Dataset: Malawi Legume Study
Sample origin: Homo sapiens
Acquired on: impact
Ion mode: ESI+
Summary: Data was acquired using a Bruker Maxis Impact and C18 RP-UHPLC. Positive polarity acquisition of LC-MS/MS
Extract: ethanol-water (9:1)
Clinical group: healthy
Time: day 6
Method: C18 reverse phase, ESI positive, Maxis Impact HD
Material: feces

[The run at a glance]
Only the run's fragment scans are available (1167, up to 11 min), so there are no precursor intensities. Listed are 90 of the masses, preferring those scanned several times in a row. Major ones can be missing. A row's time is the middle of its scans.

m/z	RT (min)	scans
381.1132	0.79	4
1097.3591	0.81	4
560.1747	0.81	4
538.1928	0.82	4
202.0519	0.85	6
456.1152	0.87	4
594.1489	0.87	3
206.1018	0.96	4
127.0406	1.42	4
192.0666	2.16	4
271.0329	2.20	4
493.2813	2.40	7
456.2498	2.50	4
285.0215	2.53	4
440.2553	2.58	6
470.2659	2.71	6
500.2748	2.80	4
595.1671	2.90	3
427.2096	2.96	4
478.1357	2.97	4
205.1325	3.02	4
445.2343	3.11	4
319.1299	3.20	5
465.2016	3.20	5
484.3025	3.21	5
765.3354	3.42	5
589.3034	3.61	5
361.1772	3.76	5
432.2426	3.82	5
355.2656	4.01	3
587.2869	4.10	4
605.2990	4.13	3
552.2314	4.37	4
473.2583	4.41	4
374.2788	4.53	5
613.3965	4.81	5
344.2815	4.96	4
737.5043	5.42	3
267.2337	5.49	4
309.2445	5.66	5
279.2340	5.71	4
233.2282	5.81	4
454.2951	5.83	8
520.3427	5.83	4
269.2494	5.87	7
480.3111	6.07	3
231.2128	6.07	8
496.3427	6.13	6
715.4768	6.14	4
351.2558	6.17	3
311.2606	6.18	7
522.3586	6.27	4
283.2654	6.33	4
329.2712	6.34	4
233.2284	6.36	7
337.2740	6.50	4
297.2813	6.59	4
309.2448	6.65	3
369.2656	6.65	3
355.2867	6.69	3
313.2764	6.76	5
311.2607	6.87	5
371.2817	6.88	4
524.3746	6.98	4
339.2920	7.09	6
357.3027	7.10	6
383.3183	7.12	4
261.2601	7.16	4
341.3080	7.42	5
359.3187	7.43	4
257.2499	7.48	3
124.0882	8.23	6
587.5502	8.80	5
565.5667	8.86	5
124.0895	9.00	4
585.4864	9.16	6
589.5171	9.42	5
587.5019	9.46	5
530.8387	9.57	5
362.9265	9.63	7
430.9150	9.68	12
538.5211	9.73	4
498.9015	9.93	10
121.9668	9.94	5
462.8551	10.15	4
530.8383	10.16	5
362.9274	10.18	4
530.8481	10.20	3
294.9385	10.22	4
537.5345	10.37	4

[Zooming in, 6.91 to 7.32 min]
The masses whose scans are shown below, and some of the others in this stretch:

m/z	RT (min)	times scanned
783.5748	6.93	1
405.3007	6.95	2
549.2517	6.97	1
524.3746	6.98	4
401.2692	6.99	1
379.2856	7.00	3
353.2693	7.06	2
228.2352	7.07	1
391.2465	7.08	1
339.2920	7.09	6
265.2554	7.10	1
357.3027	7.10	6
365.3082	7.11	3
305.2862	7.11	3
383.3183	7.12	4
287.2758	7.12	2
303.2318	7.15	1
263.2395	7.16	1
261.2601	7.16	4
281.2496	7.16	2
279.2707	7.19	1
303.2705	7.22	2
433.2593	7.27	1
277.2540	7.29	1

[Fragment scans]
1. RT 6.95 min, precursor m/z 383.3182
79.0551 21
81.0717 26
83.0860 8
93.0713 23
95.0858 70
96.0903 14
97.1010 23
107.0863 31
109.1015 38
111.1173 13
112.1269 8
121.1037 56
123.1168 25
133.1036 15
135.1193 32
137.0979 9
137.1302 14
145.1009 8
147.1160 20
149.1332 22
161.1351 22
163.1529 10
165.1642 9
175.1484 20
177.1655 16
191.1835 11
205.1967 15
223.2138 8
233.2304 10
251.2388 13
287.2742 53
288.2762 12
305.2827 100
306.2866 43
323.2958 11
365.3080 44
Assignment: Likely formula C23H42O4 ([M+H]+, ion C23H43O4+). Confidence 0.91. Likely class: Fatty Acyls.
Possible structures for C23H42O4 [M+H]+ (probability):
2,4-dihydroxyhenicosa-12,15-dienyl acetate, CCCCCC=CCC=CCCCCCCCC(O)CC(O)COC(C)=O (37%)
other (63%)
Peak formulas, by exact mass:
79.0551 = C6H7+
83.0860 = C6H11+
93.0713 = C7H9+
95.0858 = C7H11+
97.1010 = C7H13+
107.0863 = C8H11+
109.1015 = C8H13+
111.1173 = C8H15+
123.1168 = C9H15+
137.0979 = C9H13O+
149.1332 = C11H17+
165.1642 = C12H21+
175.1484 = C13H19+
177.1655 = C13H21+
205.1967 = C15H25+
251.2388 = C17H31O+
287.2742 = C21H35+
323.2958 = C21H39O2+ loss of C2H4O2
365.3080 = C23H41O3+ loss of H2O

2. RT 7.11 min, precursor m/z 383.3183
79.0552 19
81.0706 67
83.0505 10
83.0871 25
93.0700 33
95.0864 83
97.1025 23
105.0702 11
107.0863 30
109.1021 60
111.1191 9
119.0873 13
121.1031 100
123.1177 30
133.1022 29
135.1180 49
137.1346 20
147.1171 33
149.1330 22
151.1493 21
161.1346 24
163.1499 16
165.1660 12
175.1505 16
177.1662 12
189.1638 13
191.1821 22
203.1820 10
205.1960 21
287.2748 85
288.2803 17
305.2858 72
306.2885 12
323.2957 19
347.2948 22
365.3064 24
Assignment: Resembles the [M+H]+ spectrum of Avocadene 2-acetate (C=CCCCCCCCCCCCC(O)CC(CO)OC(C)=O, m/z 329.2686); the precursor differs by +C4H6. 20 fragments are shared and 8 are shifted. So [M+H]+ of C23H42O4. The link is tentative.
Peak formulas, by exact mass:
79.0552 = C6H7+
81.0706 = C6H9+
83.0505 = C5H7O+
83.0871 = C6H11+
93.0700 = C7H9+
95.0864 = C7H11+
97.1025 = C7H13+
105.0702 = C8H9+
107.0863 = C8H11+
109.1021 = C8H13+
121.1031 = C9H13+
123.1177 = C9H15+
133.1022 = C10H13+
135.1180 = C10H15+
137.1346 = C10H17+
147.1171 = C11H15+
149.1330 = C11H17+
151.1493 = C11H19+
161.1346 = C12H17+
163.1499 = C12H19+
165.1660 = C12H21+
175.1505 = C13H19+
177.1662 = C13H21+
189.1638 = C14H21+
191.1821 = C14H23+
203.1820 = C15H23+
205.1960 = C15H25+
287.2748 = C21H35+
305.2858 = C21H37O+ loss of C2H6O3
323.2957 = C21H39O2+ loss of C2H4O2

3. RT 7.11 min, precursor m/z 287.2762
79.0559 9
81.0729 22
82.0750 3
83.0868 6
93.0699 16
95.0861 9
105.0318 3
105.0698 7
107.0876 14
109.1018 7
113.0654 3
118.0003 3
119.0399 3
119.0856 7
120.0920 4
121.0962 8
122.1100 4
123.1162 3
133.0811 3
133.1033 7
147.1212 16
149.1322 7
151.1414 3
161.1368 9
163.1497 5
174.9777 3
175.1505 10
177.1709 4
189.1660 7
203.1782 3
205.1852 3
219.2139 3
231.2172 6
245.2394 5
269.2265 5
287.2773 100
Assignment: Best ion formula, uncertain: C21H35+. This scan alone may not settle the call.

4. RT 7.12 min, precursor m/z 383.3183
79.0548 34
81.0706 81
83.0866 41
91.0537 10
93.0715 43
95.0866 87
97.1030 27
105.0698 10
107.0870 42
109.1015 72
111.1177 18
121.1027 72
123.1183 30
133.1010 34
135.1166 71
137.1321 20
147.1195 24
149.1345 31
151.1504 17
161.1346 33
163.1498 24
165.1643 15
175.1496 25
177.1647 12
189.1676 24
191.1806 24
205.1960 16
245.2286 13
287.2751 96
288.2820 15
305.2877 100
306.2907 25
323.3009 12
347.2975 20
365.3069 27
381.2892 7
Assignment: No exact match. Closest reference: Avocadene 1-acetate, C=CCCCCCCCCCCCC(O)CC(O)COC(C)=O ([M+H]+ 329.2686), shifted by +54.0470 (+C4H6). 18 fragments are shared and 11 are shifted. That gives C23H42O4 ([M+H]+). The link is tentative.
Peak formulas, by exact mass:
79.0548 = C6H7+
81.0706 = C6H9+
83.0866 = C6H11+
91.0537 = C7H7+
93.0715 = C7H9+
95.0866 = C7H11+
97.1030 = C7H13+
107.0870 = C8H11+
109.1015 = C8H13+
111.1177 = C8H15+
121.1027 = C9H13+
123.1183 = C9H15+
133.1010 = C10H13+
135.1166 = C10H15+
149.1345 = C11H17+
151.1504 = C11H19+
161.1346 = C12H17+
163.1498 = C12H19+
165.1643 = C12H21+
175.1496 = C13H19+
177.1647 = C13H21+
191.1806 = C14H23+
205.1960 = C15H25+
287.2751 = C21H35+
305.2877 = C21H37O+ loss of C2H6O3
347.2975 = C23H39O2+ loss of 2 H2O
365.3069 = C23H41O3+ loss of H2O

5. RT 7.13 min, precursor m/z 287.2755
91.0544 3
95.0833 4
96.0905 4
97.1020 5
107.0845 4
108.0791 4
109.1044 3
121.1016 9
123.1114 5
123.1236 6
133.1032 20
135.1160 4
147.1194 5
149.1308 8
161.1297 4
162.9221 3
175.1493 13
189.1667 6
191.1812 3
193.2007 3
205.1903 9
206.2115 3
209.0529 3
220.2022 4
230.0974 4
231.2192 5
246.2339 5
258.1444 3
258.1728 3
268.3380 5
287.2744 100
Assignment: Best ion formula, uncertain: C21H35+.

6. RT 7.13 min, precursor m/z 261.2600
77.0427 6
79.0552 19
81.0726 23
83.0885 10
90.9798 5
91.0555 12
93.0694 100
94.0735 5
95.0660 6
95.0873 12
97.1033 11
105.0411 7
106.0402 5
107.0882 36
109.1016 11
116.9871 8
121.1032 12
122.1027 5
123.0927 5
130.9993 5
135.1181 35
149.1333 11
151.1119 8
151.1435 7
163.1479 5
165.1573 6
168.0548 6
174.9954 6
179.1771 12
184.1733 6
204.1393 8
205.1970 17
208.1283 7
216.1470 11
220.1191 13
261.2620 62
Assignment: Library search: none. No formula scored well. Losses from the precursor: C4H8 to 205.1970. By mass alone: 149.1333 C11H17+, 135.1181 C10H15+, 121.1032 C9H13+, 109.1016 C8H13+, 95.0873 C7H11+, 91.0555 C7H7+, 79.0552 C6H7+.

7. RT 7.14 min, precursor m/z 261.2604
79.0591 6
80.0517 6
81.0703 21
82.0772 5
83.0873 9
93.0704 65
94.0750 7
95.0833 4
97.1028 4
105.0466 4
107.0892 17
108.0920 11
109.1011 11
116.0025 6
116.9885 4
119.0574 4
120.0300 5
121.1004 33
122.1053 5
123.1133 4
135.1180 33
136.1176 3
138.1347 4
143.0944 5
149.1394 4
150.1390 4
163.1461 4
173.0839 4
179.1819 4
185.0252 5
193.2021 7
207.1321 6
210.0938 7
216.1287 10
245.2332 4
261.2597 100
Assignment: Best ion formula, uncertain: C19H33+. Confidence 0.84.
Possible structures (probability):
Androstane, CC12CCCC1C1CCC3CCCCC3(C)C1CC2 as [M+H]+ (25%)
nonadeca-1,3,6,9-tetraene, C=CC=CCC=CCC=CCCCCCCCCC as [M+H]+ (10%)
4S,5S-Epoxy-6Z,9Z-nonadecadiene, CCCCCCCCCC=CCC=CC1OC1CCC as [M+H-H2O]+ (3%)
other (62%)
Peak formulas, by exact mass:
81.0703 = C6H9+
83.0873 = C6H11+
93.0704 = C7H9+
97.1028 = C7H13+
109.1011 = C8H13+
135.1180 = C10H15+
179.1819 = C13H23+ loss of C6H10
261.2597 = precursor

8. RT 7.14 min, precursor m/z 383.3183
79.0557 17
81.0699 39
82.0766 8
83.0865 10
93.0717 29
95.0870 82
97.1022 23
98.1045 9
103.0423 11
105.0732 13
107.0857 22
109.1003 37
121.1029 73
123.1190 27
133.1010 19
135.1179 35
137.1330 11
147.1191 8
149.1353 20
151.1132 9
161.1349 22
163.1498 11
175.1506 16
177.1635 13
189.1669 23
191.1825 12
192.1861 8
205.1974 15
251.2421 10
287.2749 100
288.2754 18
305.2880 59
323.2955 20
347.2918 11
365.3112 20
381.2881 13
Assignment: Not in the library, but it fragments like Avocadene 2-acetate (C=CCCCCCCCCCCCC(O)CC(CO)OC(C)=O) offset by +54.0470 = +C4H6. (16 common, 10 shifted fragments) Formula C23H42O4, [M+H]+. The scaffold is a hypothesis.
Peak formulas, by exact mass:
79.0557 = C6H7+
81.0699 = C6H9+
83.0865 = C6H11+
93.0717 = C7H9+
95.0870 = C7H11+
97.1022 = C7H13+
107.0857 = C8H11+
121.1029 = C9H13+
123.1190 = C9H15+
133.1010 = C10H13+
135.1179 = C10H15+
137.1330 = C10H17+
161.1349 = C12H17+
163.1498 = C12H19+
175.1506 = C13H19+
205.1974 = C15H25+
287.2749 = C21H35+
305.2880 = C21H37O+ loss of C2H6O3
323.2955 = C21H39O2+ loss of C2H4O2

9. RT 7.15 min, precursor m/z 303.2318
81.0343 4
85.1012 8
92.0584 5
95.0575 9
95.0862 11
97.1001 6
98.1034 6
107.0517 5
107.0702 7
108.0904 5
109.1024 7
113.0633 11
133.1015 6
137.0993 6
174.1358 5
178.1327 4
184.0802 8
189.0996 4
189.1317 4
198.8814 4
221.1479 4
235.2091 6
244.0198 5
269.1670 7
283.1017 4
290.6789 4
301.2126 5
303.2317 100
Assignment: Best ion formula, uncertain: C20H31O2+. This scan alone may not settle the call.

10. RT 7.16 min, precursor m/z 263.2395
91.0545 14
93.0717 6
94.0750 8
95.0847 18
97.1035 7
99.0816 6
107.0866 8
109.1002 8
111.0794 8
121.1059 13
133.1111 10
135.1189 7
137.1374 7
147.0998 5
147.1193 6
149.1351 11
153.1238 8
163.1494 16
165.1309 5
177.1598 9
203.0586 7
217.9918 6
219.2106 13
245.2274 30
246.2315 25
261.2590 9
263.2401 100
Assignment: The ion is C18H31O+.

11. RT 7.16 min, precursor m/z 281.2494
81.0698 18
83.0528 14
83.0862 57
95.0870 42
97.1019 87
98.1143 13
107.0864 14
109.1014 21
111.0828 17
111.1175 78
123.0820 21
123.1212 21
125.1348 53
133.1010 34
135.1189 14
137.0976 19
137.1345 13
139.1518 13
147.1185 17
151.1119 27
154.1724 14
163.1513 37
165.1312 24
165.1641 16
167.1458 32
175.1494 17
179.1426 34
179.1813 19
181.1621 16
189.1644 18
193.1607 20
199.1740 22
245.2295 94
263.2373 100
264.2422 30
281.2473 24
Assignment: The ion is C18H33O2+. Confidence 1.00. Likely class: Fatty Acyls.
Peak formulas, by exact mass:
81.0698 = C6H9+
83.0862 = C6H11+
95.0870 = C7H11+
97.1019 = C7H13+
107.0864 = C8H11+
109.1014 = C8H13+
111.1175 = C8H15+
123.0820 = C8H11O+
133.1010 = C10H13+
135.1189 = C10H15+
137.0976 = C9H13O+
137.1345 = C10H17+
147.1185 = C11H15+
151.1119 = C10H15O+
165.1641 = C12H21+
179.1813 = C13H23+
193.1607 = C13H21O+ loss of C5H12O
245.2295 = C18H29+ loss of 2 H2O
263.2373 = C18H31O+ loss of H2O
281.2473 = precursor

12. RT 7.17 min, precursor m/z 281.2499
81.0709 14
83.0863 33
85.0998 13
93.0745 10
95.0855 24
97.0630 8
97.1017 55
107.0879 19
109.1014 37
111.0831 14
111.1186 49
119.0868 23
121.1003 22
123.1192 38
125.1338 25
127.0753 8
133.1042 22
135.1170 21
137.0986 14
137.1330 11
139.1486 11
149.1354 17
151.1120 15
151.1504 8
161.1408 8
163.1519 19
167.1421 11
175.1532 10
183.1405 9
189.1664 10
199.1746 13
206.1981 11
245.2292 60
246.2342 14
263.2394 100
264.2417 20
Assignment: The ion is C18H33O2+. Confidence 1.00. Likely class: Fatty Acyls.
Peak formulas, by exact mass:
81.0709 = C6H9+
83.0863 = C6H11+
95.0855 = C7H11+
97.1017 = C7H13+
109.1014 = C8H13+
111.1186 = C8H15+
119.0868 = C9H11+
125.1338 = C9H17+
127.0753 = C7H11O2+
135.1170 = C10H15+
137.1330 = C10H17+
139.1486 = C10H19+
151.1120 = C10H15O+
151.1504 = C11H19+
183.1405 = C11H19O2+ loss of C7H14
245.2292 = C18H29+ loss of 2 H2O
263.2394 = C18H31O+ loss of H2O

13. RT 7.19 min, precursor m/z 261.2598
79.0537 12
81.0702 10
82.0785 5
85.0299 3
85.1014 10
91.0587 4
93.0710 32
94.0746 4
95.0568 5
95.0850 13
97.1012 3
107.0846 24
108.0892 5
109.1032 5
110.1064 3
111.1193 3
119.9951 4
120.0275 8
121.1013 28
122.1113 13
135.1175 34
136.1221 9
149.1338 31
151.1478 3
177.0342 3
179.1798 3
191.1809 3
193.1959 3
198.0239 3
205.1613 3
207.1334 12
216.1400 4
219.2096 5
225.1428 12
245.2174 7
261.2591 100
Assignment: Best ion formula, uncertain: C19H33+. Confidence 0.89.
Peak formulas, by exact mass:
79.0537 = C6H7+
81.0702 = C6H9+
85.1014 = C6H13+
93.0710 = C7H9+
95.0850 = C7H11+
97.1012 = C7H13+
109.1032 = C8H13+
121.1013 = C9H13+
135.1175 = C10H15+
149.1338 = C11H17+
179.1798 = C13H23+ loss of C6H10
191.1809 = C14H23+ loss of C5H10
193.1959 = C14H25+ loss of C5H8
261.2591 = precursor

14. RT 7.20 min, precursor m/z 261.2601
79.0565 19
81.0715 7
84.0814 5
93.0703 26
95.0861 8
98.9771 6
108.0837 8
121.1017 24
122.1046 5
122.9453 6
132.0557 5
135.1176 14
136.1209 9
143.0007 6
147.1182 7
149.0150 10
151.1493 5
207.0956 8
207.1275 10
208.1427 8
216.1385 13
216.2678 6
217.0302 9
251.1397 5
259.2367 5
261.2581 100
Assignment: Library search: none. No formula scored well. By mass alone: 151.1493 C11H19+, 147.1182 C11H15+, 135.1176 C10H15+, 121.1017 C9H13+, 95.0861 C7H11+, 93.0703 C7H9+, 81.0715 C6H9+.

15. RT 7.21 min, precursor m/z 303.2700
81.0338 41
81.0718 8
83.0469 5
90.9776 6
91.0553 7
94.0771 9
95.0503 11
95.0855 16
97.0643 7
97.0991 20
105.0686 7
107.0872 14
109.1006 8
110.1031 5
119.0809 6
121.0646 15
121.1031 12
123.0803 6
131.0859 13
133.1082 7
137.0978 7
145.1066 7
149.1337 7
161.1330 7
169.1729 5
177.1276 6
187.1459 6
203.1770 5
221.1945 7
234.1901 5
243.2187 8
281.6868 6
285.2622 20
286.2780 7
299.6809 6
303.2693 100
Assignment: Best ion formula, uncertain: C21H35O+. Confidence 0.83.
Peak formulas, by exact mass:
81.0338 = C5H5O+
91.0553 = C7H7+
95.0503 = C6H7O+
95.0855 = C7H11+
97.0643 = C6H9O+
107.0872 = C8H11+
121.0646 = C8H9O+
121.1031 = C9H13+
123.0803 = C8H11O+
131.0859 = C10H11+
137.0978 = C9H13O+
149.1337 = C11H17+
161.1330 = C12H17+
177.1276 = C12H17O+
303.2693 = precursor

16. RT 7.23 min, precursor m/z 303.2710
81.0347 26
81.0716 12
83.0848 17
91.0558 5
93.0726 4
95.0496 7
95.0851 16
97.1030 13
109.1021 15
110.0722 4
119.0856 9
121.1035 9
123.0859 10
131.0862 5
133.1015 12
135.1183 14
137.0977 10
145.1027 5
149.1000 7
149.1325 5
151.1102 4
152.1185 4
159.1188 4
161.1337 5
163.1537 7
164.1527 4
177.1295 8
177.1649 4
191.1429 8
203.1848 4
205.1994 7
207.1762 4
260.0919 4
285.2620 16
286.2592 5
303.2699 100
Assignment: Best ion formula, uncertain: C21H35O+. Confidence 0.55.
Peak formulas, by exact mass:
81.0347 = C5H5O+
81.0716 = C6H9+
83.0848 = C6H11+
91.0558 = C7H7+
95.0496 = C6H7O+
95.0851 = C7H11+
97.1030 = C7H13+
109.1021 = C8H13+
119.0856 = C9H11+
131.0862 = C10H11+
133.1015 = C10H13+
135.1183 = C10H15+
137.0977 = C9H13O+
145.1027 = C11H13+
149.1325 = C11H17+
159.1188 = C12H15+
161.1337 = C12H17+
177.1295 = C12H17O+
177.1649 = C13H21+
191.1429 = C13H19O+
207.1762 = C14H23O+ loss of C7H12
303.2699 = precursor

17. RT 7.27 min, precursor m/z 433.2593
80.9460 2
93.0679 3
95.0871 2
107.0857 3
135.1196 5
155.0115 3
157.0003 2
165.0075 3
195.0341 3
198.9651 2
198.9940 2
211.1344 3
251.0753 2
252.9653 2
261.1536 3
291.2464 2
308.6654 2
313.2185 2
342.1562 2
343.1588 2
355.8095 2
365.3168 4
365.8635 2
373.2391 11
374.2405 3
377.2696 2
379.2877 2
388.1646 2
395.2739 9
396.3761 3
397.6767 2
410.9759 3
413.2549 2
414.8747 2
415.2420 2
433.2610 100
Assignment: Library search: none. No formula scored well. Losses from the precursor: HF to 413.2549, C2H4O2 to 373.2391. By mass alone: 95.0871 C7H11+.

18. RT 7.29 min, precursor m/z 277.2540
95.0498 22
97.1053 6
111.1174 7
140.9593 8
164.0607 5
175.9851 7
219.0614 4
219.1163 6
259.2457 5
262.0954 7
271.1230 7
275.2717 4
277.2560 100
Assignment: Best ion formula, uncertain: C19H33O+.

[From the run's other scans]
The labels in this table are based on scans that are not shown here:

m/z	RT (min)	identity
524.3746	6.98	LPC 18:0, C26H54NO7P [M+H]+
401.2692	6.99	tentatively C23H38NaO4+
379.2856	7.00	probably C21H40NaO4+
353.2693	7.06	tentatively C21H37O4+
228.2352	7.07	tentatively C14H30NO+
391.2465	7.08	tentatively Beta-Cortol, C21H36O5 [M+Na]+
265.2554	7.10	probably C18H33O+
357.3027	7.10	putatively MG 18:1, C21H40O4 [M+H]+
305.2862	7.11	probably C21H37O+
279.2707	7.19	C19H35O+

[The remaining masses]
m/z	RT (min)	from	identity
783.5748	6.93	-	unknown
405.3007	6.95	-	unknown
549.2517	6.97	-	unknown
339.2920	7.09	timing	probably [M+H-H2O]+ of the molecule that gives 357.3027 (putatively MG 18:1)
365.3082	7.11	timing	probably [M+H-H2O]+ of the molecule that gives 383.3183 (C23H42O4)
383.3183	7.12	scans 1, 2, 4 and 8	probably C23H42O4 [M+H]+
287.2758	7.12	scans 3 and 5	tentatively C21H35+
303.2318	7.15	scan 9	tentatively C20H31O2+
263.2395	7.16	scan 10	probably C18H31O+
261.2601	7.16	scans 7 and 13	tentatively C19H33+
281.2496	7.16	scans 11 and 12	C18H33O2+
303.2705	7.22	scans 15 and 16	tentatively C21H35O+
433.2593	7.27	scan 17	unknown
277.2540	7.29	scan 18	tentatively C19H33O+

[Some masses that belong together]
- At 7.10 min, 2 masses probably come from one molecule, putatively MG 18:1 (C21H40O4): 357.3027 [M+H]+ and 339.2920 [M+H-H2O]+.
- At 7.12 min, 2 masses probably come from one molecule, C23H42O4: 383.3183 [M+H]+ and 365.3082 [M+H-H2O]+.